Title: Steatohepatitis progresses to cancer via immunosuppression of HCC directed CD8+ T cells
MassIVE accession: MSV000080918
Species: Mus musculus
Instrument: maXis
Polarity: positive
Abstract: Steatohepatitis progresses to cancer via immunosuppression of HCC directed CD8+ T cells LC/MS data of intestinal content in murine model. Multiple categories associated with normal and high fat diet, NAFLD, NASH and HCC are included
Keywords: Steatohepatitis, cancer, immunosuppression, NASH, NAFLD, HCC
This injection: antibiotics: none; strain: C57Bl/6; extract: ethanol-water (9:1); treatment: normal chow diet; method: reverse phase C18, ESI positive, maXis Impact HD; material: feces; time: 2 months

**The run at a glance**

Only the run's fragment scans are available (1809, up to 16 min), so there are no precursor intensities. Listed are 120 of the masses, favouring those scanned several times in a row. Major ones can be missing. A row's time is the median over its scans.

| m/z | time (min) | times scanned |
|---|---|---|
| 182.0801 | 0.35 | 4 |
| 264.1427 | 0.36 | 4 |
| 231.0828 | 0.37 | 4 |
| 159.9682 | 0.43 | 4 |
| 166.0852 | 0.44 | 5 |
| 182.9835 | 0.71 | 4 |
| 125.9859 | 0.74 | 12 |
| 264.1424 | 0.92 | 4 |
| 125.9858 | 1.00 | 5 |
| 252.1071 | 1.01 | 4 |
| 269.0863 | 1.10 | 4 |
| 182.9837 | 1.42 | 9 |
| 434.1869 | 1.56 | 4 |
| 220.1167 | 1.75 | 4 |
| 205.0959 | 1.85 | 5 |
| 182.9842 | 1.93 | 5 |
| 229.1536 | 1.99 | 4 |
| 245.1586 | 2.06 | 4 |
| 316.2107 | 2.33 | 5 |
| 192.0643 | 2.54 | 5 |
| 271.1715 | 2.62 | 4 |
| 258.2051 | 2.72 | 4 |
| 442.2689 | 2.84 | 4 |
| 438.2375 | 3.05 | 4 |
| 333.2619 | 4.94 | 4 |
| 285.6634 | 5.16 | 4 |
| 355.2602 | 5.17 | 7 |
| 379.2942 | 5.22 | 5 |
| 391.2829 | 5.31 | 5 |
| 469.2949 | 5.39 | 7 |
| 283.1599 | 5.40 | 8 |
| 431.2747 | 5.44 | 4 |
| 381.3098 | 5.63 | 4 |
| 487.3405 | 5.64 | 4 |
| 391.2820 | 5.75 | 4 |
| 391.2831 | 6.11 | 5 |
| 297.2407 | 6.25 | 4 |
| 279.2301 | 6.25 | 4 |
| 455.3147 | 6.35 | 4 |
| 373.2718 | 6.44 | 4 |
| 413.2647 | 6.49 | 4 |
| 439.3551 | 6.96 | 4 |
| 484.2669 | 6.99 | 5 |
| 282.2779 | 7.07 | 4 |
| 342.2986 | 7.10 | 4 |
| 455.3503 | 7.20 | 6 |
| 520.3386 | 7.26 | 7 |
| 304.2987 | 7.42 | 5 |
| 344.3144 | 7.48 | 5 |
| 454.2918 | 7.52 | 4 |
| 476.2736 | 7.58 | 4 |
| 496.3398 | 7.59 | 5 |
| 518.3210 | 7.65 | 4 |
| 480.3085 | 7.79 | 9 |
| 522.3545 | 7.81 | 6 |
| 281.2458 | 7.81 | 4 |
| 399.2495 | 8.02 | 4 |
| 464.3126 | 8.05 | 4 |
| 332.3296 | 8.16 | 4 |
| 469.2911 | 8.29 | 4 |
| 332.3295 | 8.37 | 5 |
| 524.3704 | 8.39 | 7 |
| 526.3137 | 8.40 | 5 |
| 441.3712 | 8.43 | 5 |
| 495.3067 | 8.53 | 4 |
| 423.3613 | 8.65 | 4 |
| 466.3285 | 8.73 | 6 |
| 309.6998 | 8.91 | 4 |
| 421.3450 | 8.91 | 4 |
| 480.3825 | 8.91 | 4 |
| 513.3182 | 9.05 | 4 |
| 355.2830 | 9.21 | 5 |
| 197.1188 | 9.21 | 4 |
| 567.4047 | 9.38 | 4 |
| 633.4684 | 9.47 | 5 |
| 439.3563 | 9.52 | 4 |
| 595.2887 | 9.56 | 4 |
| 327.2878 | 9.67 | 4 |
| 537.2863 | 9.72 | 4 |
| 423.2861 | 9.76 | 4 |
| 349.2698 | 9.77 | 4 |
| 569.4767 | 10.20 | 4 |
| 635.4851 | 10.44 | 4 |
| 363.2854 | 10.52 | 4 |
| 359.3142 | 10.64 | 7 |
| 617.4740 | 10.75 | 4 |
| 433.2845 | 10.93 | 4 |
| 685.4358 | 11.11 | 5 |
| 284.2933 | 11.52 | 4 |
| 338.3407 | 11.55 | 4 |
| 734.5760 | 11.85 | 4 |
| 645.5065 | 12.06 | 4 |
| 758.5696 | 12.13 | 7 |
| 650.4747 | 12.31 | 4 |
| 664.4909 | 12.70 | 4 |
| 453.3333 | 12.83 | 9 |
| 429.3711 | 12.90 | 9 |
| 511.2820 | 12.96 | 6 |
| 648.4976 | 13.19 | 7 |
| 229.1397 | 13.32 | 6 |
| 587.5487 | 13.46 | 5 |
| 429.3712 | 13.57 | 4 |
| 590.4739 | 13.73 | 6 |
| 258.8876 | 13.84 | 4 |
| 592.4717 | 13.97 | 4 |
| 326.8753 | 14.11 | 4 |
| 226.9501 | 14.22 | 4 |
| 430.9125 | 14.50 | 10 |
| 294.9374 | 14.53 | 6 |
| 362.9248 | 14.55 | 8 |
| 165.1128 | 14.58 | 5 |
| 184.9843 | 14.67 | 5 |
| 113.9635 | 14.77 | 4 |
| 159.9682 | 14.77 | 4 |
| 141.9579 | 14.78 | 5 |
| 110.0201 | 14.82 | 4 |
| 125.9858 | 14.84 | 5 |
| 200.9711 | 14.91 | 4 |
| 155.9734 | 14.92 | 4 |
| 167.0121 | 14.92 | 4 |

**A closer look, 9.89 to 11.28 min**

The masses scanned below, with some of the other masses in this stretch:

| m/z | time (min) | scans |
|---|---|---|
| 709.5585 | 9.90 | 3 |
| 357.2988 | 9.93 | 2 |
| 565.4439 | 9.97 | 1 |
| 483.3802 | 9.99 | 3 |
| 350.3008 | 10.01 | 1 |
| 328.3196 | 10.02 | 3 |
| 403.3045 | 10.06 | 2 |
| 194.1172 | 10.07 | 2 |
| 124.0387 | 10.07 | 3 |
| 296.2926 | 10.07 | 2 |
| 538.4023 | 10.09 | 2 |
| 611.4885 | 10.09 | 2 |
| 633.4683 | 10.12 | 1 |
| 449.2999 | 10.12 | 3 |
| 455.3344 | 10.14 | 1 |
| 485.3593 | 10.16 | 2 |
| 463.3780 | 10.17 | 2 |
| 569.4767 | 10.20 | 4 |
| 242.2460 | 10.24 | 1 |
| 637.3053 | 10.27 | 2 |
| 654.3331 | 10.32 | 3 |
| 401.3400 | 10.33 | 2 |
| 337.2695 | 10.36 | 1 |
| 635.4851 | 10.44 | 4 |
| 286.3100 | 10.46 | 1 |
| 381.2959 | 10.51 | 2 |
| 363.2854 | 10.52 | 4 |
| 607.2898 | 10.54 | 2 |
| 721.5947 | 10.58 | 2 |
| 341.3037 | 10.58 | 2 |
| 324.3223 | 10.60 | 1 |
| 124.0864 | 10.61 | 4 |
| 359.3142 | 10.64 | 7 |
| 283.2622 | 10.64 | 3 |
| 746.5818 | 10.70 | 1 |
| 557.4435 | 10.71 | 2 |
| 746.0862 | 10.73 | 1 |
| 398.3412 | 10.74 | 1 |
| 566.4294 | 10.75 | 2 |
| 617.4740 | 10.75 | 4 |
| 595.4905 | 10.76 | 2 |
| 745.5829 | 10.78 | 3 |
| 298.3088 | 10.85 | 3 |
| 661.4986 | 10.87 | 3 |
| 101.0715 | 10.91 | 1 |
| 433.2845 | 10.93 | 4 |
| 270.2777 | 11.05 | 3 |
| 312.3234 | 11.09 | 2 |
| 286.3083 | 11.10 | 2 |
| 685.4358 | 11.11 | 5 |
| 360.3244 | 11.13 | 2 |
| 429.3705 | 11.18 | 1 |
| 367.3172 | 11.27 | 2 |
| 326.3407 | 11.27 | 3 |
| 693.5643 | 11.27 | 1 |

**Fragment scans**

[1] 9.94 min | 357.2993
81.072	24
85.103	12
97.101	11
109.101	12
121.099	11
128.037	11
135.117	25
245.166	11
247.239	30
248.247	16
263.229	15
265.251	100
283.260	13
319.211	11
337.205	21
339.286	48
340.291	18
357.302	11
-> Composition C21H41O4+; not identified further. (p = 0.99).
Annotated peaks: 357.302 precursor | 339.286 C21H39O3+ | 283.260 C18H35O2+ | 265.251 C18H33O+ | 135.117 C10H15+ | 109.101 C8H13+ | 97.101 C7H13+

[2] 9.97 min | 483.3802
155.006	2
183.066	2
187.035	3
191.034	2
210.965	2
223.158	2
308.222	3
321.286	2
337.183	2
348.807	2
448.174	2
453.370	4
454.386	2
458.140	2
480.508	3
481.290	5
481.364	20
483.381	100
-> Composition C30H52NaO3+; not identified further. This scan alone may not settle the call.

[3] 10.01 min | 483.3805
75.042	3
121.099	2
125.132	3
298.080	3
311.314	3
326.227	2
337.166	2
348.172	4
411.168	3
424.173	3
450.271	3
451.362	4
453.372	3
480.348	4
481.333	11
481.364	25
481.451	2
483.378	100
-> Composition C30H52NaO3+; not identified further. This scan alone may not settle the call.

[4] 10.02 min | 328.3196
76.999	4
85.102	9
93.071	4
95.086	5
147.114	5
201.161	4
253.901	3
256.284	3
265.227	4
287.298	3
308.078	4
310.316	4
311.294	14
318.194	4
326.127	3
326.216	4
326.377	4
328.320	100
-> Composition C20H42NO2+; not identified further.

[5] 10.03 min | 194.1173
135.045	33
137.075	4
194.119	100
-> Composition C11H16NO2+; not identified further. This scan alone may not settle the call. (p = 0.98).
Chance of each structure for C11H16NO2 [M]+: (4-carboxyphenyl)methyl-trimethylazanium, C[N+](C)(C)Cc1ccc(C(=O)O)cc1 (25%) | other (75%)
Annotated peaks: 194.119 precursor | 135.045 C8H7O2+

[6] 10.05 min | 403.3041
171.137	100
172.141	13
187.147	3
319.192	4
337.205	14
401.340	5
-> Tentatively Triethylene glycol bis(2-ethylhexanoate), CCCCC(CC)C(=O)OCCOCCOCCOC(=O)C(CC)CCCC (C22H42O6, [M+H]+). (p = 0.62).
Chance of each structure for C22H42O6 [M+H]+: Triethylene glycol bis(2-ethylhexanoate), CCCCC(CC)C(=O)OCCOCCOCCOC(=O)C(CC)CCCC (62%) | other (38%)
Annotated peaks: 171.137 C10H19O2+

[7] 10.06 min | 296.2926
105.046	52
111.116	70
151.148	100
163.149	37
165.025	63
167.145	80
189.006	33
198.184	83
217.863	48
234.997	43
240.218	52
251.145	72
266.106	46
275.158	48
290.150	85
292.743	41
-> Ion formula probably C19H38NO+. This scan alone may not settle the call.

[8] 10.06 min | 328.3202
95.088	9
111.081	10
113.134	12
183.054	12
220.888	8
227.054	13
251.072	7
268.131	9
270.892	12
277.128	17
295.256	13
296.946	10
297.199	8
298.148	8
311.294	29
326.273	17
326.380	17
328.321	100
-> Ion formula probably C20H42NO2+.

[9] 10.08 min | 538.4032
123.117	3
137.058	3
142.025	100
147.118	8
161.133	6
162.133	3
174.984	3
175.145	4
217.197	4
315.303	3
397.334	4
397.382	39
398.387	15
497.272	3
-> C31H57NO4P+; most likely C31H56NO4P as [M+H]+. No structure assigned. (p = 0.73). Class: Steroids and steroid derivatives.
Annotated peaks: 397.382 C29H49+ | 161.133 C12H17+ | 147.118 C11H15+ | 142.025 C2H9NO4P+

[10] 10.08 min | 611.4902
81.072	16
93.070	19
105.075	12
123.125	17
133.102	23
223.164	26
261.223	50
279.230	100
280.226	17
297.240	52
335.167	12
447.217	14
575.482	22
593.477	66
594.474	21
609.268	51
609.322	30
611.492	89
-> Ion formula probably C36H67O7+. This scan alone may not settle the call.

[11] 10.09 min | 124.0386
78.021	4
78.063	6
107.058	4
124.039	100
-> Ion formula probably C6H6NO2+.

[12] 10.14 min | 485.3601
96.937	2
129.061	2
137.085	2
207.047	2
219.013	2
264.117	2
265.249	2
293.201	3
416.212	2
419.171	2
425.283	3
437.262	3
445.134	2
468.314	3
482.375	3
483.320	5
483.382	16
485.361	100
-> Ion formula probably C31H49O4+. This scan alone may not settle the call.

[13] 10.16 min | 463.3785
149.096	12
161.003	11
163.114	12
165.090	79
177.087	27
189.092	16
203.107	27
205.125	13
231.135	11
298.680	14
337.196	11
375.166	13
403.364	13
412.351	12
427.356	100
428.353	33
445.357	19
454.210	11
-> Ion formula probably C29H51O4+. (p = 0.81).
Chance of each structure for C29H50O4 [M+H]+: Alpha-Tocospiro A, CC(=O)C1(O)C(C)=C(C)C(=O)C12CCC(C)(CCCC(C)CCCC(C)CCCC(C)C)O2 (14%) | CC(=O)C12OC(C)(CCCC(C)CCCC(C)CCCC(C)C)CCC1(O)C(=O)C(C)=C2C (4%) | CC1=C(C)C(=O)C2(CCC(C)(CCCC(C)CCCC(C)CCCC(C)C)O2)C(C)(O)C1=O (3%) | other (79%)
Annotated peaks: 427.356 C29H47O2+ | 203.107 C13H15O2+ | 189.092 C12H13O2+ | 165.090 C10H13O2+ | 149.096 C10H13O+

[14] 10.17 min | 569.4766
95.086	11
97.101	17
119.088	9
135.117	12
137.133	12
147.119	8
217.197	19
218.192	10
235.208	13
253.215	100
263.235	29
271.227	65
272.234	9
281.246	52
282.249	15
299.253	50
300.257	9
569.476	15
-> Ion formula probably C34H65O6+. (p = 0.69).
Annotated peaks: 569.476 precursor | 281.246 C18H33O2+ | 271.227 C16H31O3+ | 263.235 C18H31O+ | 253.215 C16H29O2+ | 235.208 C16H27O+ | 217.197 C16H25+ | 137.133 C10H17+ | 135.117 C10H15+ | 97.101 C7H13+ | 95.086 C7H11+

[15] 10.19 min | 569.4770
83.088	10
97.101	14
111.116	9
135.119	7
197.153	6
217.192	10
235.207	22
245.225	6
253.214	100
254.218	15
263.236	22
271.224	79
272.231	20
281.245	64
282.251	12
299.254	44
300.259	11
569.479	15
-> Ion formula probably C34H65O6+. (p = 0.69).
Annotated peaks: 569.479 precursor | 281.245 C18H33O2+ | 271.224 C16H31O3+ | 263.236 C18H31O+ | 253.214 C16H29O2+ | 245.225 C18H29+ | 235.207 C16H27O+ | 197.153 C12H21O2+ | 111.116 C8H15+ | 97.101 C7H13+

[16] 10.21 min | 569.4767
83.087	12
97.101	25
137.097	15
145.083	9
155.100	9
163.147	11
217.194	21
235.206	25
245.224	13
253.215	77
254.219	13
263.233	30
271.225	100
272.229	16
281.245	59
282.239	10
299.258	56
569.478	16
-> Ion formula probably C34H65O6+. (p = 0.69).
Annotated peaks: 569.478 precursor | 299.258 C18H35O3+ | 281.245 C18H33O2+ | 271.225 C16H31O3+ | 253.215 C16H29O2+ | 245.224 C18H29+ | 235.206 C16H27O+ | 217.194 C16H25+ | 163.147 C12H19+ | 137.097 C9H13O+ | 97.101 C7H13+ | 83.087 C6H11+

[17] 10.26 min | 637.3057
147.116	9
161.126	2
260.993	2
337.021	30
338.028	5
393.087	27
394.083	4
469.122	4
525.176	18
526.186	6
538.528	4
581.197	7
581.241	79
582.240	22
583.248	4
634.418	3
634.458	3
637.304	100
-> Ion formula probably C33H51O8P2+. (p = 0.58).
Chance of each structure for C33H50O8P2 [M+H]+: CC(C)(C)c1ccc(OP2(=O)OCC3(CO2)COP(=O)(Oc2ccc(C(C)(C)C)cc2C(C)(C)C)OC3)c(C(C)(C)C)c1 (47%) | other (53%)
Annotated peaks: 637.304 precursor | 581.241 C29H43O8P2+ | 525.176 C25H35O8P2+ | 469.122 C21H27O8P2+ | 393.087 C15H23O8P2+ | 147.116 C11H15+

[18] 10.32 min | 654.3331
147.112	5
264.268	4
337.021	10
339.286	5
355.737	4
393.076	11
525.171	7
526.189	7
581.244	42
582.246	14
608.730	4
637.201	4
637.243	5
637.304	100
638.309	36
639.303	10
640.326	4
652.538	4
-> Ion formula probably C33H54NO8P2+. The call may need more than this one scan. (p = 0.66).
Chance of each structure for C33H50O8P2 [M+NH4]+: CC(C)(C)c1ccc(OP2(=O)OCC3(CO2)COP(=O)(Oc2ccc(C(C)(C)C)cc2C(C)(C)C)OC3)c(C(C)(C)C)c1 (34%) | other (66%)
Annotated peaks: 637.304 C33H51O8P2+ | 581.244 C29H43O8P2+ | 339.286 C21H39O3+ | 264.268 C18H34N+

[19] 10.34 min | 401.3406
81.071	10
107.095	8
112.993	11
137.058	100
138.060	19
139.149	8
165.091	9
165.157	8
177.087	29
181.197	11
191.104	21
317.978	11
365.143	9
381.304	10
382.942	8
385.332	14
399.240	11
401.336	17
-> Ion formula probably C27H45O2+.

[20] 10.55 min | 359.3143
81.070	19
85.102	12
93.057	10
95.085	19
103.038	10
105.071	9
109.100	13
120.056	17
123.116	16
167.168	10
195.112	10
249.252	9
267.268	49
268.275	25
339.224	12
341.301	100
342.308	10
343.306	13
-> C21H43O4+; most likely C21H42O4 as [M+H]+. No structure assigned. (p = 0.83).
Annotated peaks: 341.301 C21H41O3+ | 267.268 C18H35O+ | 123.116 C9H15+ | 109.100 C8H13+ | 105.071 C8H9+ | 103.038 C4H7O3+ | 95.085 C7H11+ | 85.102 C6H13+ | 81.070 C6H9+

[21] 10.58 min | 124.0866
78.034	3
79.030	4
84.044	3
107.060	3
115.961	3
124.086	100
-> C6H10N3+; most likely C6H9N3 as [M+H]+. No structure assigned. (p = 0.90).
Chance of each structure for C6H9N3 [M+H]+: 2-pyrimidin-2-ylethanamine, NCCc1ncccn1 (8%) | 2-(methylideneamino)-2,3-dihydropyridin-5-amine, C=NC1CC=C(N)C=N1 (6%) | benzene-1,3,5-triamine, Nc1cc(N)cc(N)c1 (4%) | other (82%)
Annotated peaks: 124.086 precursor | 107.060 C6H7N2+ | 79.030 C4H3N2+ | 78.034 C5H4N+

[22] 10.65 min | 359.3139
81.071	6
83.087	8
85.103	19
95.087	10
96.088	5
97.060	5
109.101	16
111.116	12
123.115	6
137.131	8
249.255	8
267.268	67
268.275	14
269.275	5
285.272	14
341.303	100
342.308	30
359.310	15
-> Composition C21H43O4+; not identified further. (p = 1.00).
Annotated peaks: 341.303 C21H41O3+ | 267.268 C18H35O+ | 249.255 C18H33+ | 137.131 C10H17+ | 123.115 C9H15+ | 111.116 C8H15+ | 109.101 C8H13+ | 95.087 C7H11+ | 83.087 C6H11+ | 81.071 C6H9+

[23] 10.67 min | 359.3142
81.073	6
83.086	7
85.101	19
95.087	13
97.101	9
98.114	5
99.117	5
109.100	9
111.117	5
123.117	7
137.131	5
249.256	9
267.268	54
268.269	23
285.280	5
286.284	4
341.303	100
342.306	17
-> Composition C21H43O4+; not identified further. (p = 1.00).
Annotated peaks: 341.303 C21H41O3+ | 285.280 C18H37O2+ | 267.268 C18H35O+ | 249.256 C18H33+ | 137.131 C10H17+ | 123.117 C9H15+ | 111.117 C8H15+ | 109.100 C8H13+ | 99.117 C7H15+ | 97.101 C7H13+ | 95.087 C7H11+ | 85.101 C6H13+ | 83.086 C6H11+

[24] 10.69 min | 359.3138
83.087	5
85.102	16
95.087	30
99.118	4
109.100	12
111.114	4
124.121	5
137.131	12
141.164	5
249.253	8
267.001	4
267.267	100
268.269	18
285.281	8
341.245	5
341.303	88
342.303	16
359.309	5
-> Composition C21H43O4+; not identified further. (p = 1.00).
Annotated peaks: 341.303 C21H41O3+ | 285.281 C18H37O2+ | 267.267 C18H35O+ | 141.164 C10H21+ | 137.131 C10H17+ | 109.100 C8H13+ | 99.118 C7H15+ | 95.087 C7H11+ | 85.102 C6H13+

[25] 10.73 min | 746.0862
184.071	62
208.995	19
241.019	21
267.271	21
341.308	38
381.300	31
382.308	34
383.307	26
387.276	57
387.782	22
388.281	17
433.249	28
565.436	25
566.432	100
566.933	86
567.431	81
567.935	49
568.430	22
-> Unknown.

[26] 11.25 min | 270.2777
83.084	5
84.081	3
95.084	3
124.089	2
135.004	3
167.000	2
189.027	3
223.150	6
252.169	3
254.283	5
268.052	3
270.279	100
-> Ion formula probably C17H36NO+. This scan alone may not settle the call.

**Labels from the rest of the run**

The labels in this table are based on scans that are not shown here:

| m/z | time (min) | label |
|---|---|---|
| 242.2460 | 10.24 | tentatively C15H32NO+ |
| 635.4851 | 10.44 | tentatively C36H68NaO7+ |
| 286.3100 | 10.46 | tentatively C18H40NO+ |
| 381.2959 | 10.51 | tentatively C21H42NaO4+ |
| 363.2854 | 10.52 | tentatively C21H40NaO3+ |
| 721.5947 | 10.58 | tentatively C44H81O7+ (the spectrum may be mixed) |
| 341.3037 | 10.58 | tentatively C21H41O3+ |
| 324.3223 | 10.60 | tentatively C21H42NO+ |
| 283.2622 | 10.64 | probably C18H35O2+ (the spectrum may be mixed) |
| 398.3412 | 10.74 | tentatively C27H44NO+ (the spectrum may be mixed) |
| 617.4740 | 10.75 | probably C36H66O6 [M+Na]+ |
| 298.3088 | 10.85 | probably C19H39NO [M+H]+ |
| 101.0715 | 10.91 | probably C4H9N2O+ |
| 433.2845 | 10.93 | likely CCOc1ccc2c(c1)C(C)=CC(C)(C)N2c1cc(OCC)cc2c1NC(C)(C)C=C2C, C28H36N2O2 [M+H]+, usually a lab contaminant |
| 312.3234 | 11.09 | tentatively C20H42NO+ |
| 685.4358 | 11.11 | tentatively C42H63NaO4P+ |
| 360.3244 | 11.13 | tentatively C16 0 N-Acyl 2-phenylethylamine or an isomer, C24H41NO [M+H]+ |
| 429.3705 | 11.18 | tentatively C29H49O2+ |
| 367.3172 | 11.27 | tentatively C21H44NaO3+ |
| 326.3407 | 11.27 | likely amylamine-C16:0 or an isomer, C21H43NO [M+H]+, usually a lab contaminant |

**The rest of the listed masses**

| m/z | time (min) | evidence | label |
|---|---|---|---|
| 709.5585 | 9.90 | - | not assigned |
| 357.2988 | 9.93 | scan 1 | C21H41O4+ |
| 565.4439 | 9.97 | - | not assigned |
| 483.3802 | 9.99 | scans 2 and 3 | probably C30H52NaO3+ |
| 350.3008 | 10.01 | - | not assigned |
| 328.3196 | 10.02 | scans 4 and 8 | probably C20H42NO2+ |
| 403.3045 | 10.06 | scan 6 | tentatively Triethylene glycol bis(2-ethylhexanoate), C22H42O6 [M+H]+, usually a lab contaminant |
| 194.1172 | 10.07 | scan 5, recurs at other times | probably C11H16NO2+ (perhaps background, or a peak's tail) |
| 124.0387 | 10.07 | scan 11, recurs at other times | tentatively C6H6NO2+ (perhaps background, or a peak's tail) |
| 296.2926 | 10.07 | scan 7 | tentatively C19H38NO+ |
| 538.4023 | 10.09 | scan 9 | probably C31H56NO4P [M+H]+ |
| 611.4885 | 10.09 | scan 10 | tentatively C36H67O7+ |
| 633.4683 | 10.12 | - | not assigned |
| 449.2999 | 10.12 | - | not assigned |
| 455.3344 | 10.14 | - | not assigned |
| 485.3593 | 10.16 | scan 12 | tentatively C31H49O4+ |
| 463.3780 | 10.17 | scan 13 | tentatively C29H51O4+ |
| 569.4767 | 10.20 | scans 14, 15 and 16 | tentatively C34H65O6+ |
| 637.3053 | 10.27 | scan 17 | tentatively C33H51O8P2+ |
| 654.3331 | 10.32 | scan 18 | tentatively C33H54NO8P2+ |
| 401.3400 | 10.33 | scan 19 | tentatively C27H45O2+ |
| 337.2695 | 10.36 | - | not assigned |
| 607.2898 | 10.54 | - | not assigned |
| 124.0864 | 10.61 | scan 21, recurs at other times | probably C6H9N3 [M+H]+ (perhaps background, or a peak's tail) |
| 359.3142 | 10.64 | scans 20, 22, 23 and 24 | probably C21H42O4 [M+H]+ |
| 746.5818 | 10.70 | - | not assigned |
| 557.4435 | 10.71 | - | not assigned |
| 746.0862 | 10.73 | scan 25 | not assigned |
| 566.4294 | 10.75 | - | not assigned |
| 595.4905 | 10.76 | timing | probably [M+H]+ of the molecule that gives 617.4740 (C36H66O6) |
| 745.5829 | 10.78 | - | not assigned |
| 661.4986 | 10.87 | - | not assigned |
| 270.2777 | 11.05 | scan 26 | tentatively C17H36NO+ |
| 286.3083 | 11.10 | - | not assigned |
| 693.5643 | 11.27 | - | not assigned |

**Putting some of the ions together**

- At 10.75 min, 2 masses probably come from one molecule, C36H66O6: 617.4740 [M+Na]+ and 595.4905 [M+H]+.